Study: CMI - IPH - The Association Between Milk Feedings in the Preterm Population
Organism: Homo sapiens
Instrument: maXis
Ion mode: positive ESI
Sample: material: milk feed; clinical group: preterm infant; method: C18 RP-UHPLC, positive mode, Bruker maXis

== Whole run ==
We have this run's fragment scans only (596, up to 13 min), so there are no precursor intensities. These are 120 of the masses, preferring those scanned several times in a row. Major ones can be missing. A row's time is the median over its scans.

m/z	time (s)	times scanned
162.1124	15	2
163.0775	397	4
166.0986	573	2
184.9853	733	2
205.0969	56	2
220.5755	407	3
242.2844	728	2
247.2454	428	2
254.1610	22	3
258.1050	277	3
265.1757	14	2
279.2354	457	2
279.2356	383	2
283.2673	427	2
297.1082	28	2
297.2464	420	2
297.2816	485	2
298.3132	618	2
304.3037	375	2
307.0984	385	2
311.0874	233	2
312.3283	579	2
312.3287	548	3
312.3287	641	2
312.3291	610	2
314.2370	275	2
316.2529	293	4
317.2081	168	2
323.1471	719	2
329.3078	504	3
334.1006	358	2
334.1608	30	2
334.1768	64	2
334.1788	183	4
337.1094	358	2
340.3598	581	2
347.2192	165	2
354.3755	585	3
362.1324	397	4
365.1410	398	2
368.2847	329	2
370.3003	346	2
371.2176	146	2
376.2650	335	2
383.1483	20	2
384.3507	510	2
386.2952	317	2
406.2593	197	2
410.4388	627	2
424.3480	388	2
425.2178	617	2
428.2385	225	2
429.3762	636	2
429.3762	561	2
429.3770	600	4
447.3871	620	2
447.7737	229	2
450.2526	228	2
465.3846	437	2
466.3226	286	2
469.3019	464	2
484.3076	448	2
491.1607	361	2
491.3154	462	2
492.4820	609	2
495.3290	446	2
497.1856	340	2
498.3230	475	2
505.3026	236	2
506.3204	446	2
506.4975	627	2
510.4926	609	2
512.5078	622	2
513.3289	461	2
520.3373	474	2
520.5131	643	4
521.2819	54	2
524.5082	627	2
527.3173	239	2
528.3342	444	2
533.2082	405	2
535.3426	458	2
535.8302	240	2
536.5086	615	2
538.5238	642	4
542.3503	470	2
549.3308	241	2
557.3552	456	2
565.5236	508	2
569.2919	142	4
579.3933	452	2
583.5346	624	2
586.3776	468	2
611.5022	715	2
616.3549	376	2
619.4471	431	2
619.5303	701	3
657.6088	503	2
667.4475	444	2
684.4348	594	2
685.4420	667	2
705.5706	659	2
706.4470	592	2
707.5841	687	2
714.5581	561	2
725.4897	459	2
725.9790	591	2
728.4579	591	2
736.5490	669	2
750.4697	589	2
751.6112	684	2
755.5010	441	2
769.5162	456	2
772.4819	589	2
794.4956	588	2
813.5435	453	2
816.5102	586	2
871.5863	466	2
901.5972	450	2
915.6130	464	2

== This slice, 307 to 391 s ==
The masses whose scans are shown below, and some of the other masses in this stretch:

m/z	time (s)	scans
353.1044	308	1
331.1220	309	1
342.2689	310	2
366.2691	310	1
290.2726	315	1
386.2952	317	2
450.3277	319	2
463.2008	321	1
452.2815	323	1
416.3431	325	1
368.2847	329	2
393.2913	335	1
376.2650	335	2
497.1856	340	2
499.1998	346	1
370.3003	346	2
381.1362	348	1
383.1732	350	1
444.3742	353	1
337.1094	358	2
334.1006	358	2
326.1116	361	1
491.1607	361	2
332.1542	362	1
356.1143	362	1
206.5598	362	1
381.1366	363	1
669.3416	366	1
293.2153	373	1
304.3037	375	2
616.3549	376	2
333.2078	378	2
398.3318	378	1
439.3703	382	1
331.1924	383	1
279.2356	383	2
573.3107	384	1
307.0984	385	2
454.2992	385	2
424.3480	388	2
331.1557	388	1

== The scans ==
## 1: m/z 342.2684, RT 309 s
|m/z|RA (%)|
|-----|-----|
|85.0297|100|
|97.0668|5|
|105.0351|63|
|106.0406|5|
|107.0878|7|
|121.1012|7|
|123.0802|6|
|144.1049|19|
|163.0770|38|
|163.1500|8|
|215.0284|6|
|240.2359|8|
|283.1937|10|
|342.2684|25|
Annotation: Tentatively the lipid CAR 12:1 (C19H36NO4, [M]+). Estimated probability 0.62.

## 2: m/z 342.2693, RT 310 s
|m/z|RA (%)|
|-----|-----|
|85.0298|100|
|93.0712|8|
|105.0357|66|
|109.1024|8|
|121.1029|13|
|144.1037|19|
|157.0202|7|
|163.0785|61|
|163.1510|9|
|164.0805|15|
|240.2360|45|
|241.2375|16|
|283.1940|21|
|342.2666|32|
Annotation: Losses from the precursor: C3H9N to 283.1940. Fragment formulas: 283.1940 C16H27O4+, 240.2360 C15H30NO+, 105.0357 C7H5O+, 85.0298 C4H5O2+. Tentatively the lipid CAR 12:1 (C19H36NO4, [M]+). Estimated probability 0.61.

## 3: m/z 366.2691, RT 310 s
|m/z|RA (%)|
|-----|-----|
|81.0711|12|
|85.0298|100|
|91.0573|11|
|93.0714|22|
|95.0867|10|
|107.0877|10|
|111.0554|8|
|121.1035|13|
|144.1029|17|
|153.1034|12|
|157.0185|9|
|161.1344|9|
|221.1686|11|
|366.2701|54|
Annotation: Tentatively the lipid CAR 14:3 (C21H35NO4, [M+H]+). Estimated probability 0.61.

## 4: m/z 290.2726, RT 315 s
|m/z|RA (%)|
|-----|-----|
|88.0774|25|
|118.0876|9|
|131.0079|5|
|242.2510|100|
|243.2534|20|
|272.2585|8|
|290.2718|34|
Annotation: C16H36NO3+; most likely C16H35NO3 as [M+H]+. No structure assigned. This scan alone may not settle the call. Estimated probability 0.71.

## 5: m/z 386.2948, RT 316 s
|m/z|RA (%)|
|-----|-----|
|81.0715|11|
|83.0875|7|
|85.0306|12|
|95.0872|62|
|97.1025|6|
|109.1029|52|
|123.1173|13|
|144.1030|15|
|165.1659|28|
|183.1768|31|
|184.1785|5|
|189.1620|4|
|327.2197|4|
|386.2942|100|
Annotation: C21H40NO5+; most likely C21H39NO5 as [M+H]+. No structure assigned. Estimated probability 0.84.

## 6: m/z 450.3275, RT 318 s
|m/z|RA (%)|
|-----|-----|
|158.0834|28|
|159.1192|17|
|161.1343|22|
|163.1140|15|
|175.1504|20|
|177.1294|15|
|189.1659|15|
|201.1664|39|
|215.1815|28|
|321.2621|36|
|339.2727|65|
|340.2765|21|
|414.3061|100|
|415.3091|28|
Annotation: Losses from the precursor: 2 H2O to 414.3061. Fragment formulas: 414.3061 C26H40NO3+, 339.2727 C24H35O+, 215.1815 C16H23+, 201.1664 C15H21+, 161.1343 C12H17+, 158.0834 C7H12NO3+. [M+H]+ of C26H43NO5, probably Glycoursodeoxycholic acid, CC(CCC(=O)NCC(=O)O)C1CCC2C3C(O)CC4CC(O)CCC4(C)C3CCC12C. Estimated probability 0.84. Class: Steroids and steroid derivatives.
Possible structures for C26H43NO5 [M+H]+ (probability):
Glycoursodeoxycholic acid, CC(CCC(=O)NCC(=O)O)C1CCC2C3C(O)CC4CC(O)CCC4(C)C3CCC12C, p=0.84
glycodeoxycholic acid, CC(CCC(=O)NCC(=O)O)C1CCC2C3CCC4CC(O)CCC4(C)C3CC(O)C12C, p=0.03
none of these, p=0.13

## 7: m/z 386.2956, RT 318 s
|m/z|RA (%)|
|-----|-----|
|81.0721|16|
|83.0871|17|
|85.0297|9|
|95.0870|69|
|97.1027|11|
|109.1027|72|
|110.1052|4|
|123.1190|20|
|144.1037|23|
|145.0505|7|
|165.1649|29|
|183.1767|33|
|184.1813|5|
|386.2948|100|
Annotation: Fragment formulas: 109.1027 C8H13+, 95.0870 C7H11+. C21H40NO5+; most likely C21H39NO5 as [M+H]+. No structure assigned. Estimated probability 0.85.

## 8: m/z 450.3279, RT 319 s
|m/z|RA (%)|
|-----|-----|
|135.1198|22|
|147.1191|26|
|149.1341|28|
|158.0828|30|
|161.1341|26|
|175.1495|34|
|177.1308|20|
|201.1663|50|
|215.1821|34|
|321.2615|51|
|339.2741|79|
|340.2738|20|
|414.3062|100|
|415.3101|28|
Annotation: Losses from the precursor: 2 H2O to 414.3062. [M+H]+ of C26H43NO5, probably Glycoursodeoxycholic acid, CC(CCC(=O)NCC(=O)O)C1CCC2C3C(O)CC4CC(O)CCC4(C)C3CCC12C. Estimated probability 0.84. Class: Steroids and steroid derivatives.
Possible structures for C26H43NO5 [M+H]+ (probability):
Glycoursodeoxycholic acid, CC(CCC(=O)NCC(=O)O)C1CCC2C3C(O)CC4CC(O)CCC4(C)C3CCC12C, p=0.84
glycodeoxycholic acid, CC(CCC(=O)NCC(=O)O)C1CCC2C3CCC4CC(O)CCC4(C)C3CC(O)C12C, p=0.03
none of these, p=0.13

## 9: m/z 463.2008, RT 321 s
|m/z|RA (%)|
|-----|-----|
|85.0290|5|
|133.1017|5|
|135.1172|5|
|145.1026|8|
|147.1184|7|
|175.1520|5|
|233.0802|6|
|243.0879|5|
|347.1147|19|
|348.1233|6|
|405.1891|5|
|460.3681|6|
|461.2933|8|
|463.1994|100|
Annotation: Tentative composition C22H32NaO9+. This scan alone may not settle the call. Estimated probability 0.65.

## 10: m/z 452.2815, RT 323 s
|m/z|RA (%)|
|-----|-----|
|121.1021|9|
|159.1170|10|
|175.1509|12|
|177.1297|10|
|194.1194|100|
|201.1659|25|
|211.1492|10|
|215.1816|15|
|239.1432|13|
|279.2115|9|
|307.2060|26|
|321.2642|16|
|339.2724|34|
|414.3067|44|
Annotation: No confident formula. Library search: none.

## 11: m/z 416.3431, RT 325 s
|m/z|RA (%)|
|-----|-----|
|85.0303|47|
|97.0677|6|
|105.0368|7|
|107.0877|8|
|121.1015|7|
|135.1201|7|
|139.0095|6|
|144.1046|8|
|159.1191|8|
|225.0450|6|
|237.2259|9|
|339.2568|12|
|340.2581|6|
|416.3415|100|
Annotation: Probably CAR 16:0;O, C23H45NO5, as [M+H]+. This scan alone may not settle the call. Estimated probability 0.84.

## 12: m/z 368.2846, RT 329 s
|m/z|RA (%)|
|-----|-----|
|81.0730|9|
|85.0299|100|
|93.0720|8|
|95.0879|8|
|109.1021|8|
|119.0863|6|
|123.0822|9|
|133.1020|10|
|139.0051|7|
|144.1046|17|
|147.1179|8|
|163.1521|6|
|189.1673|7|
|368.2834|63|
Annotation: Ion formula C21H38NO4+; adduct and structure open. Estimated probability 0.93. Class: Fatty Acyls. This scan alone may not settle the call.

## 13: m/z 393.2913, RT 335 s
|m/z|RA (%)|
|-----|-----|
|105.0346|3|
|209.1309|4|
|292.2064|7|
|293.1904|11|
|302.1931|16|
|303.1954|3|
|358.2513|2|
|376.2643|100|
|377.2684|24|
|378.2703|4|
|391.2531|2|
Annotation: Losses from the precursor: NH3 to 376.2643. Fragment formulas: 376.2643 C21H34N3O3+, 292.2064 C16H26N3O2+. Tentatively CC(C)(C)C(=O)Nc1cc(NC(=O)C(C)(C)C)cc(NC(=O)C(C)(C)C)c1 (C21H33N3O3, [M+NH4]+). Estimated probability 0.66. Class: Benzene and substituted derivatives.
Possible structures for C21H33N3O3 [M+NH4]+ (probability):
CC(C)(C)C(=O)Nc1cc(NC(=O)C(C)(C)C)cc(NC(=O)C(C)(C)C)c1, p=0.66
N-[3,5-bis(2-methylbutanoylamino)phenyl]-2-methylbutanamide, CCC(C)C(=O)Nc1cc(NC(=O)C(C)CC)cc(NC(=O)C(C)CC)c1, p=0.05
none of these, p=0.29

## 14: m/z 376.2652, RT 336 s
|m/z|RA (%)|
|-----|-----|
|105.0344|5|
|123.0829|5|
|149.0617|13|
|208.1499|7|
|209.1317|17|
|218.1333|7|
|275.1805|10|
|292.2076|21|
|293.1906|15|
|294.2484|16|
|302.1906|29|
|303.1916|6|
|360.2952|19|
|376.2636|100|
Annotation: Elutes with scan 13, and the two masses fit one molecule, C21H33N3O3, as [M+NH4]+ there and [M+H]+ here. That would make the ion C21H34N3O3+.

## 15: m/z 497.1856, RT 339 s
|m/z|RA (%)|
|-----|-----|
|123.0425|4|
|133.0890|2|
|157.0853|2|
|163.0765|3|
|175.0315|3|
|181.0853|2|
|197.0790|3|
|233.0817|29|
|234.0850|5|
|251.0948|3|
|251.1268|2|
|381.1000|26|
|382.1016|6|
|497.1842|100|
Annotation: C25H30NaO9+; most likely C25H30O9 as [M+Na]+. No structure assigned. Estimated probability 0.84. Class: Benzene and substituted derivatives. This scan alone may not settle the call.

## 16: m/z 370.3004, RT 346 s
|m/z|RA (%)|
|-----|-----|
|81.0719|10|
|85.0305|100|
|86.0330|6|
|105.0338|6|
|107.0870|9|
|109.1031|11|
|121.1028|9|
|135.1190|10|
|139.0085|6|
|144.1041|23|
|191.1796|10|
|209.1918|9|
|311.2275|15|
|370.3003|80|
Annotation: Losses from the precursor: C3H9N to 311.2275. Ion formula C21H40NO4+; adduct and structure open. Estimated probability 0.92. Class: Fatty Acyls. This scan alone may not settle the call.

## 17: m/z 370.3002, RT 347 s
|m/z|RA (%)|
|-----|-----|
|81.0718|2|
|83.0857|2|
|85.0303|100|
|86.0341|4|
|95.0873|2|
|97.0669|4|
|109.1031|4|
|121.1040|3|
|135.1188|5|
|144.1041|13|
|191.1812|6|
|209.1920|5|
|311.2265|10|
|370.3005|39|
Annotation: Losses from the precursor: C3H9N to 311.2265. Tentative composition C21H40NO4+. Estimated probability 0.89. Class: Fatty Acyls. This scan alone may not settle the call.

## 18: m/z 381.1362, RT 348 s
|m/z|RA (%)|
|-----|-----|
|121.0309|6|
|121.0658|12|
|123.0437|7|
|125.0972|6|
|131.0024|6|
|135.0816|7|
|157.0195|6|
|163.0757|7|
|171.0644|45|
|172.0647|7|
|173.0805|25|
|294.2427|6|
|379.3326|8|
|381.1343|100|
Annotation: Ranked ion formulas (unconfirmed): C14H25N2O8S+ 0.10. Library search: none.

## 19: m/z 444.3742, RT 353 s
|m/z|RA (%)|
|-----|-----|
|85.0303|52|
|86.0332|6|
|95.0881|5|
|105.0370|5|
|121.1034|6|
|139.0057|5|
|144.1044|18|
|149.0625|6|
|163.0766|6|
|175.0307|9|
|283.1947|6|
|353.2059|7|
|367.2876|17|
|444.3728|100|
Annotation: Probably CAR 18:0;O, C25H49NO5, as [M+H]+. This scan alone may not settle the call. Estimated probability 0.80.

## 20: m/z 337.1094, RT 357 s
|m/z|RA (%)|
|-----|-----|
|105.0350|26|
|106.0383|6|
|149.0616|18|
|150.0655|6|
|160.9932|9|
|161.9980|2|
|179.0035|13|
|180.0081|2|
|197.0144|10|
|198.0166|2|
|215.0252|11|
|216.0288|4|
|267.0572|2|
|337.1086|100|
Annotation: Fragments: 149.0616 C9H9O2+, 105.0350 C7H5O+. [M+Na]+ of C18H18O5, probably Diethylene glycol dibenzoate, O=C(OCCOCCOC(=O)c1ccccc1)c1ccccc1.

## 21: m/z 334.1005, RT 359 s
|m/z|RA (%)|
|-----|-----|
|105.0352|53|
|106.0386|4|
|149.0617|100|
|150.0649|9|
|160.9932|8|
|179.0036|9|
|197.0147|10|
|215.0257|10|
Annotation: No confident formula. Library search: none.

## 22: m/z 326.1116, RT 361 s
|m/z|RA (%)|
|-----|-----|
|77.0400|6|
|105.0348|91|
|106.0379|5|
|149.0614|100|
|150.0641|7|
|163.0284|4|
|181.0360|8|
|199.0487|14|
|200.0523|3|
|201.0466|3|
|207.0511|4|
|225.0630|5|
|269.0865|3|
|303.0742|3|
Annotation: Ranked ion formulas (unconfirmed): C11H20NO10+ 0.27. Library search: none.

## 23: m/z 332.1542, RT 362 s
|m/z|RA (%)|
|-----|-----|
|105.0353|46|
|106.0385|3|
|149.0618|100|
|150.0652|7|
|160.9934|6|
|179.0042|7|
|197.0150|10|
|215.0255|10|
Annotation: Comes out with scan 20, and together they fit one molecule, C18H18O5, as [M+Na]+ there and [M+NH4]+ here. Assigned product ions: 149.0618 C9H9O2+, 105.0353 C7H5O+. [M+NH4]+ of C18H18O5: Diethylene glycol dibenzoate, O=C(OCCOCCOC(=O)c1ccccc1)c1ccccc1. Estimated probability 0.92. Class: Benzene and substituted derivatives.
Possible structures for C18H18O5 [M+NH4]+ (probability):
Diethylene glycol dibenzoate, O=C(OCCOCCOC(=O)c1ccccc1)c1ccccc1, p=0.92
none of these, p=0.08

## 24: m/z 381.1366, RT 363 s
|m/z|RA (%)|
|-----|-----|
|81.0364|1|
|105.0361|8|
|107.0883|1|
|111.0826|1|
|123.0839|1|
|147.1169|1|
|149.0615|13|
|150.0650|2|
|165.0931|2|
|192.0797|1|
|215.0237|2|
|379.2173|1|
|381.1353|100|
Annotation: [M+Na]+ of C20H22O6, probably Triethylene glycol dibenzoate, O=C(OCCOCCOCCOC(=O)c1ccccc1)c1ccccc1. Estimated probability 0.83. Class: Benzene and substituted derivatives. This scan alone may not settle the call.
Possible structures for C20H22O6 [M+Na]+ (probability):
Triethylene glycol dibenzoate, O=C(OCCOCCOCCOC(=O)c1ccccc1)c1ccccc1, p=0.83
none of these, p=0.17

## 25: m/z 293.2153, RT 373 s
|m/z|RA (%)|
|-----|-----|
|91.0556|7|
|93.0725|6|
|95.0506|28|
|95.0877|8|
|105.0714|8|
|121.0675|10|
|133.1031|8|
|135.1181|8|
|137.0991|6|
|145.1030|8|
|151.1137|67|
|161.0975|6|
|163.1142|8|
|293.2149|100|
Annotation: Ion formula C18H29O3+; adduct and structure open. This scan alone may not settle the call. Estimated probability 0.92.

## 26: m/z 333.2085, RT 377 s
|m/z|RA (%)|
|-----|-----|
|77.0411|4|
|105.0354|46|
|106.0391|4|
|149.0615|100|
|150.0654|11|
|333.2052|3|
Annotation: C18H30NaO4+; most likely C18H30O4 as [M+Na]+. No structure assigned. This ion alone may not settle the call. Estimated probability 0.74.

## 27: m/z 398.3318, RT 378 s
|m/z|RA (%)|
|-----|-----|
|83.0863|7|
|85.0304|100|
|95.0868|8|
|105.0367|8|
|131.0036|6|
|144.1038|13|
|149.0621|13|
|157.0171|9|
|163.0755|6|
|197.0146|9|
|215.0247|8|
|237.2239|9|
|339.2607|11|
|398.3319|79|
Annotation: Losses from the precursor: C3H9N to 339.2607. Tentative composition C23H44NO4+. Estimated probability 0.80. Class: Fatty Acyls.

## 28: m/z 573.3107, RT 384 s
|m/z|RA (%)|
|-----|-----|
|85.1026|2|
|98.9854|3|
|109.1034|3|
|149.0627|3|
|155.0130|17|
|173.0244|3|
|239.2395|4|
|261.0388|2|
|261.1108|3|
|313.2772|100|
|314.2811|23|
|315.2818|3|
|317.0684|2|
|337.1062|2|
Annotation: Probably LPI 16:0, C25H49O12P, as [M+H]+. Estimated probability 0.88.

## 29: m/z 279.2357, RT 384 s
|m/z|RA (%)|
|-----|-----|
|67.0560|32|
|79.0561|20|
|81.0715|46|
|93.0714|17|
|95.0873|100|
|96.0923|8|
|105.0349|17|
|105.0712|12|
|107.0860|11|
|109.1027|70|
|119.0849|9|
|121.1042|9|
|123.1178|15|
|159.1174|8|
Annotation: Probably FA 18:3, C18H30O2, as [M+H]+. Estimated probability 0.79.

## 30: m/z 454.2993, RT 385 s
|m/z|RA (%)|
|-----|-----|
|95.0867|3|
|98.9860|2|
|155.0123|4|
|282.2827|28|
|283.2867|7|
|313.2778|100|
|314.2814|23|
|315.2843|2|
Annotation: Losses from the precursor: C2H8NO4P to 313.2778. Peaks explained: 313.2778 C19H37O3+, 282.2827 C18H36NO+. Probably LPE 16:0, C21H44NO7P, as [M+H]+. Estimated probability 0.84.

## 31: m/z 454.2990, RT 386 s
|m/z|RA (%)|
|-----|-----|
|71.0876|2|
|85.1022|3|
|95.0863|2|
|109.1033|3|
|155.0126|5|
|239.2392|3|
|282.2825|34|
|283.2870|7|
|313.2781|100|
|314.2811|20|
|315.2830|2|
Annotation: Losses from the precursor: C2H8NO4P to 313.2781. Probably LPE 16:0, C21H44NO7P, as [M+H]+. Estimated probability 0.84.

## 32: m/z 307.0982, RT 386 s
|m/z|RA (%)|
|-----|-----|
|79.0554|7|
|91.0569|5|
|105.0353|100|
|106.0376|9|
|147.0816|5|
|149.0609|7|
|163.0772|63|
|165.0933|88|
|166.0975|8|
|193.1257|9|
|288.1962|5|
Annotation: Fragment formulas: 165.0933 C10H13O2+, 163.0772 C10H11O2+, 105.0353 C7H5O+. [M+Na]+ of C17H16O4, probably CC(COC(=O)c1ccccc1)OC(=O)c1ccccc1. Estimated probability 0.73. Class: Benzene and substituted derivatives.
Possible structures for C17H16O4 [M+Na]+ (probability):
CC(COC(=O)c1ccccc1)OC(=O)c1ccccc1, p=0.73
none of these, p=0.27

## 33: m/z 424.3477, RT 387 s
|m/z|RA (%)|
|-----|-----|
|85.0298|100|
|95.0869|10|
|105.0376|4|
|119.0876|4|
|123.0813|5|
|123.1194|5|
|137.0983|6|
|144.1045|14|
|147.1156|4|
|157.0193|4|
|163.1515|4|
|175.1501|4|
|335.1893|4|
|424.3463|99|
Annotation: Ion formula C25H46NO4+; adduct and structure open. Estimated probability 0.97. Class: Fatty Acyls. This scan alone may not settle the call.

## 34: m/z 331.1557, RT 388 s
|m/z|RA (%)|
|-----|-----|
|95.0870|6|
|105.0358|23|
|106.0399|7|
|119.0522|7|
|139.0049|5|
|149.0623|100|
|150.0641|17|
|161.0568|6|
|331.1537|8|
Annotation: Tentative composition C19H23O5+. This spectrum alone may not be enough to confirm it. Estimated probability 0.59.

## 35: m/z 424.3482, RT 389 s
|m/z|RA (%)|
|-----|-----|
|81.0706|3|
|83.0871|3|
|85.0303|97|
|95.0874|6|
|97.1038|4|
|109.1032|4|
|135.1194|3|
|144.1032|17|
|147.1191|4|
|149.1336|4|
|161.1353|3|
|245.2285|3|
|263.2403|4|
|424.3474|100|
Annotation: Ion formula C25H46NO4+; adduct and structure open. Estimated probability 0.94. Class: Fatty Acyls. This scan alone may not settle the call.

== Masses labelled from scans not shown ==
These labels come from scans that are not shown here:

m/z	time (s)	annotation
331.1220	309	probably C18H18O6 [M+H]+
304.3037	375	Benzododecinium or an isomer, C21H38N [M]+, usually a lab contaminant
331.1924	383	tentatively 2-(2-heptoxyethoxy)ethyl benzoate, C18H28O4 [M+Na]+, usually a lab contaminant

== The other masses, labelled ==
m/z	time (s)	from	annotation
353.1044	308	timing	probably [M+Na]+ of the molecule that gives 331.1220 (C18H18O6)
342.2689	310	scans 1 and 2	tentatively CAR 12:1, C19H36NO4 [M]+
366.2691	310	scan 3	tentatively CAR 14:3, C21H35NO4 [M+H]+
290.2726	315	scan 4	probably C16H35NO3 [M+H]+
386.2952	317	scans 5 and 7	probably C21H39NO5 [M+H]+
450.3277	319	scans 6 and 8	likely Glycoursodeoxycholic acid, C26H43NO5 [M+H]+
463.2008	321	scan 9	tentatively C22H32NaO9+
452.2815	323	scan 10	unknown
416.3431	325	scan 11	likely CAR 16:0;O, C23H45NO5 [M+H]+
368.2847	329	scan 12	probably C21H38NO4+
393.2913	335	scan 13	tentatively CC(C)(C)C(=O)Nc1cc(NC(=O)C(C)(C)C)cc(NC(=O)C(C)(C)C)c1, C21H33N3O3 [M+NH4]+, usually a lab contaminant
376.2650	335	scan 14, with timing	probably [M+H]+ of the molecule that gives 393.2913 (C21H33N3O3), usually a lab contaminant
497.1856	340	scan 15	probably C25H30O9 [M+Na]+
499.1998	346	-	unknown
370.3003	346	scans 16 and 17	probably C21H40NO4+
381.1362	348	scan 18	unknown
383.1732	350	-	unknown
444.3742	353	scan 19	likely CAR 18:0;O, C25H49NO5 [M+H]+
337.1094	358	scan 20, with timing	probably [M+Na]+ of the molecule that gives 332.1542 (Diethylene glycol dibenzoate), usually a lab contaminant
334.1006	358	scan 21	unknown
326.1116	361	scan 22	unknown
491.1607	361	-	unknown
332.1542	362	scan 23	Diethylene glycol dibenzoate, C18H18O5 [M+NH4]+, usually a lab contaminant
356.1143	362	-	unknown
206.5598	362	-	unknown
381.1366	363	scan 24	likely Triethylene glycol dibenzoate, C20H22O6 [M+Na]+, usually a lab contaminant
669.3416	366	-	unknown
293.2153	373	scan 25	probably C18H29O3+
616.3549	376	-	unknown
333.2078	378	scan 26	probably C18H30O4 [M+Na]+
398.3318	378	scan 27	tentatively C23H44NO4+
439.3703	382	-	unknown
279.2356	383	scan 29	likely FA 18:3, C18H30O2 [M+H]+
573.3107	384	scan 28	likely LPI 16:0, C25H49O12P [M+H]+
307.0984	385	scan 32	likely CC(COC(=O)c1ccccc1)OC(=O)c1ccccc1, C17H16O4 [M+Na]+, usually a lab contaminant
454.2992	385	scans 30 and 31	likely LPE 16:0, C21H44NO7P [M+H]+
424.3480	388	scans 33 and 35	probably C25H46NO4+
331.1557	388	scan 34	tentatively C19H23O5+

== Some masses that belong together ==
- At 309 s, 2 masses probably come from one molecule, C18H18O6: 331.1220 [M+H]+ and 353.1044 [M+Na]+.
- At 335 s, 2 masses probably come from one molecule, tentatively CC(C)(C)C(=O)Nc1cc(NC(=O)C(C)(C)C)cc(NC(=O)C(C)(C)C)c1 (C21H33N3O3), usually a lab contaminant: 393.2913 [M+NH4]+ and 376.2650 [M+H]+.
- At 362 s, 2 masses probably come from one molecule, Diethylene glycol dibenzoate (C18H18O5), usually a lab contaminant: 332.1542 [M+NH4]+ and 337.1094 [M+Na]+.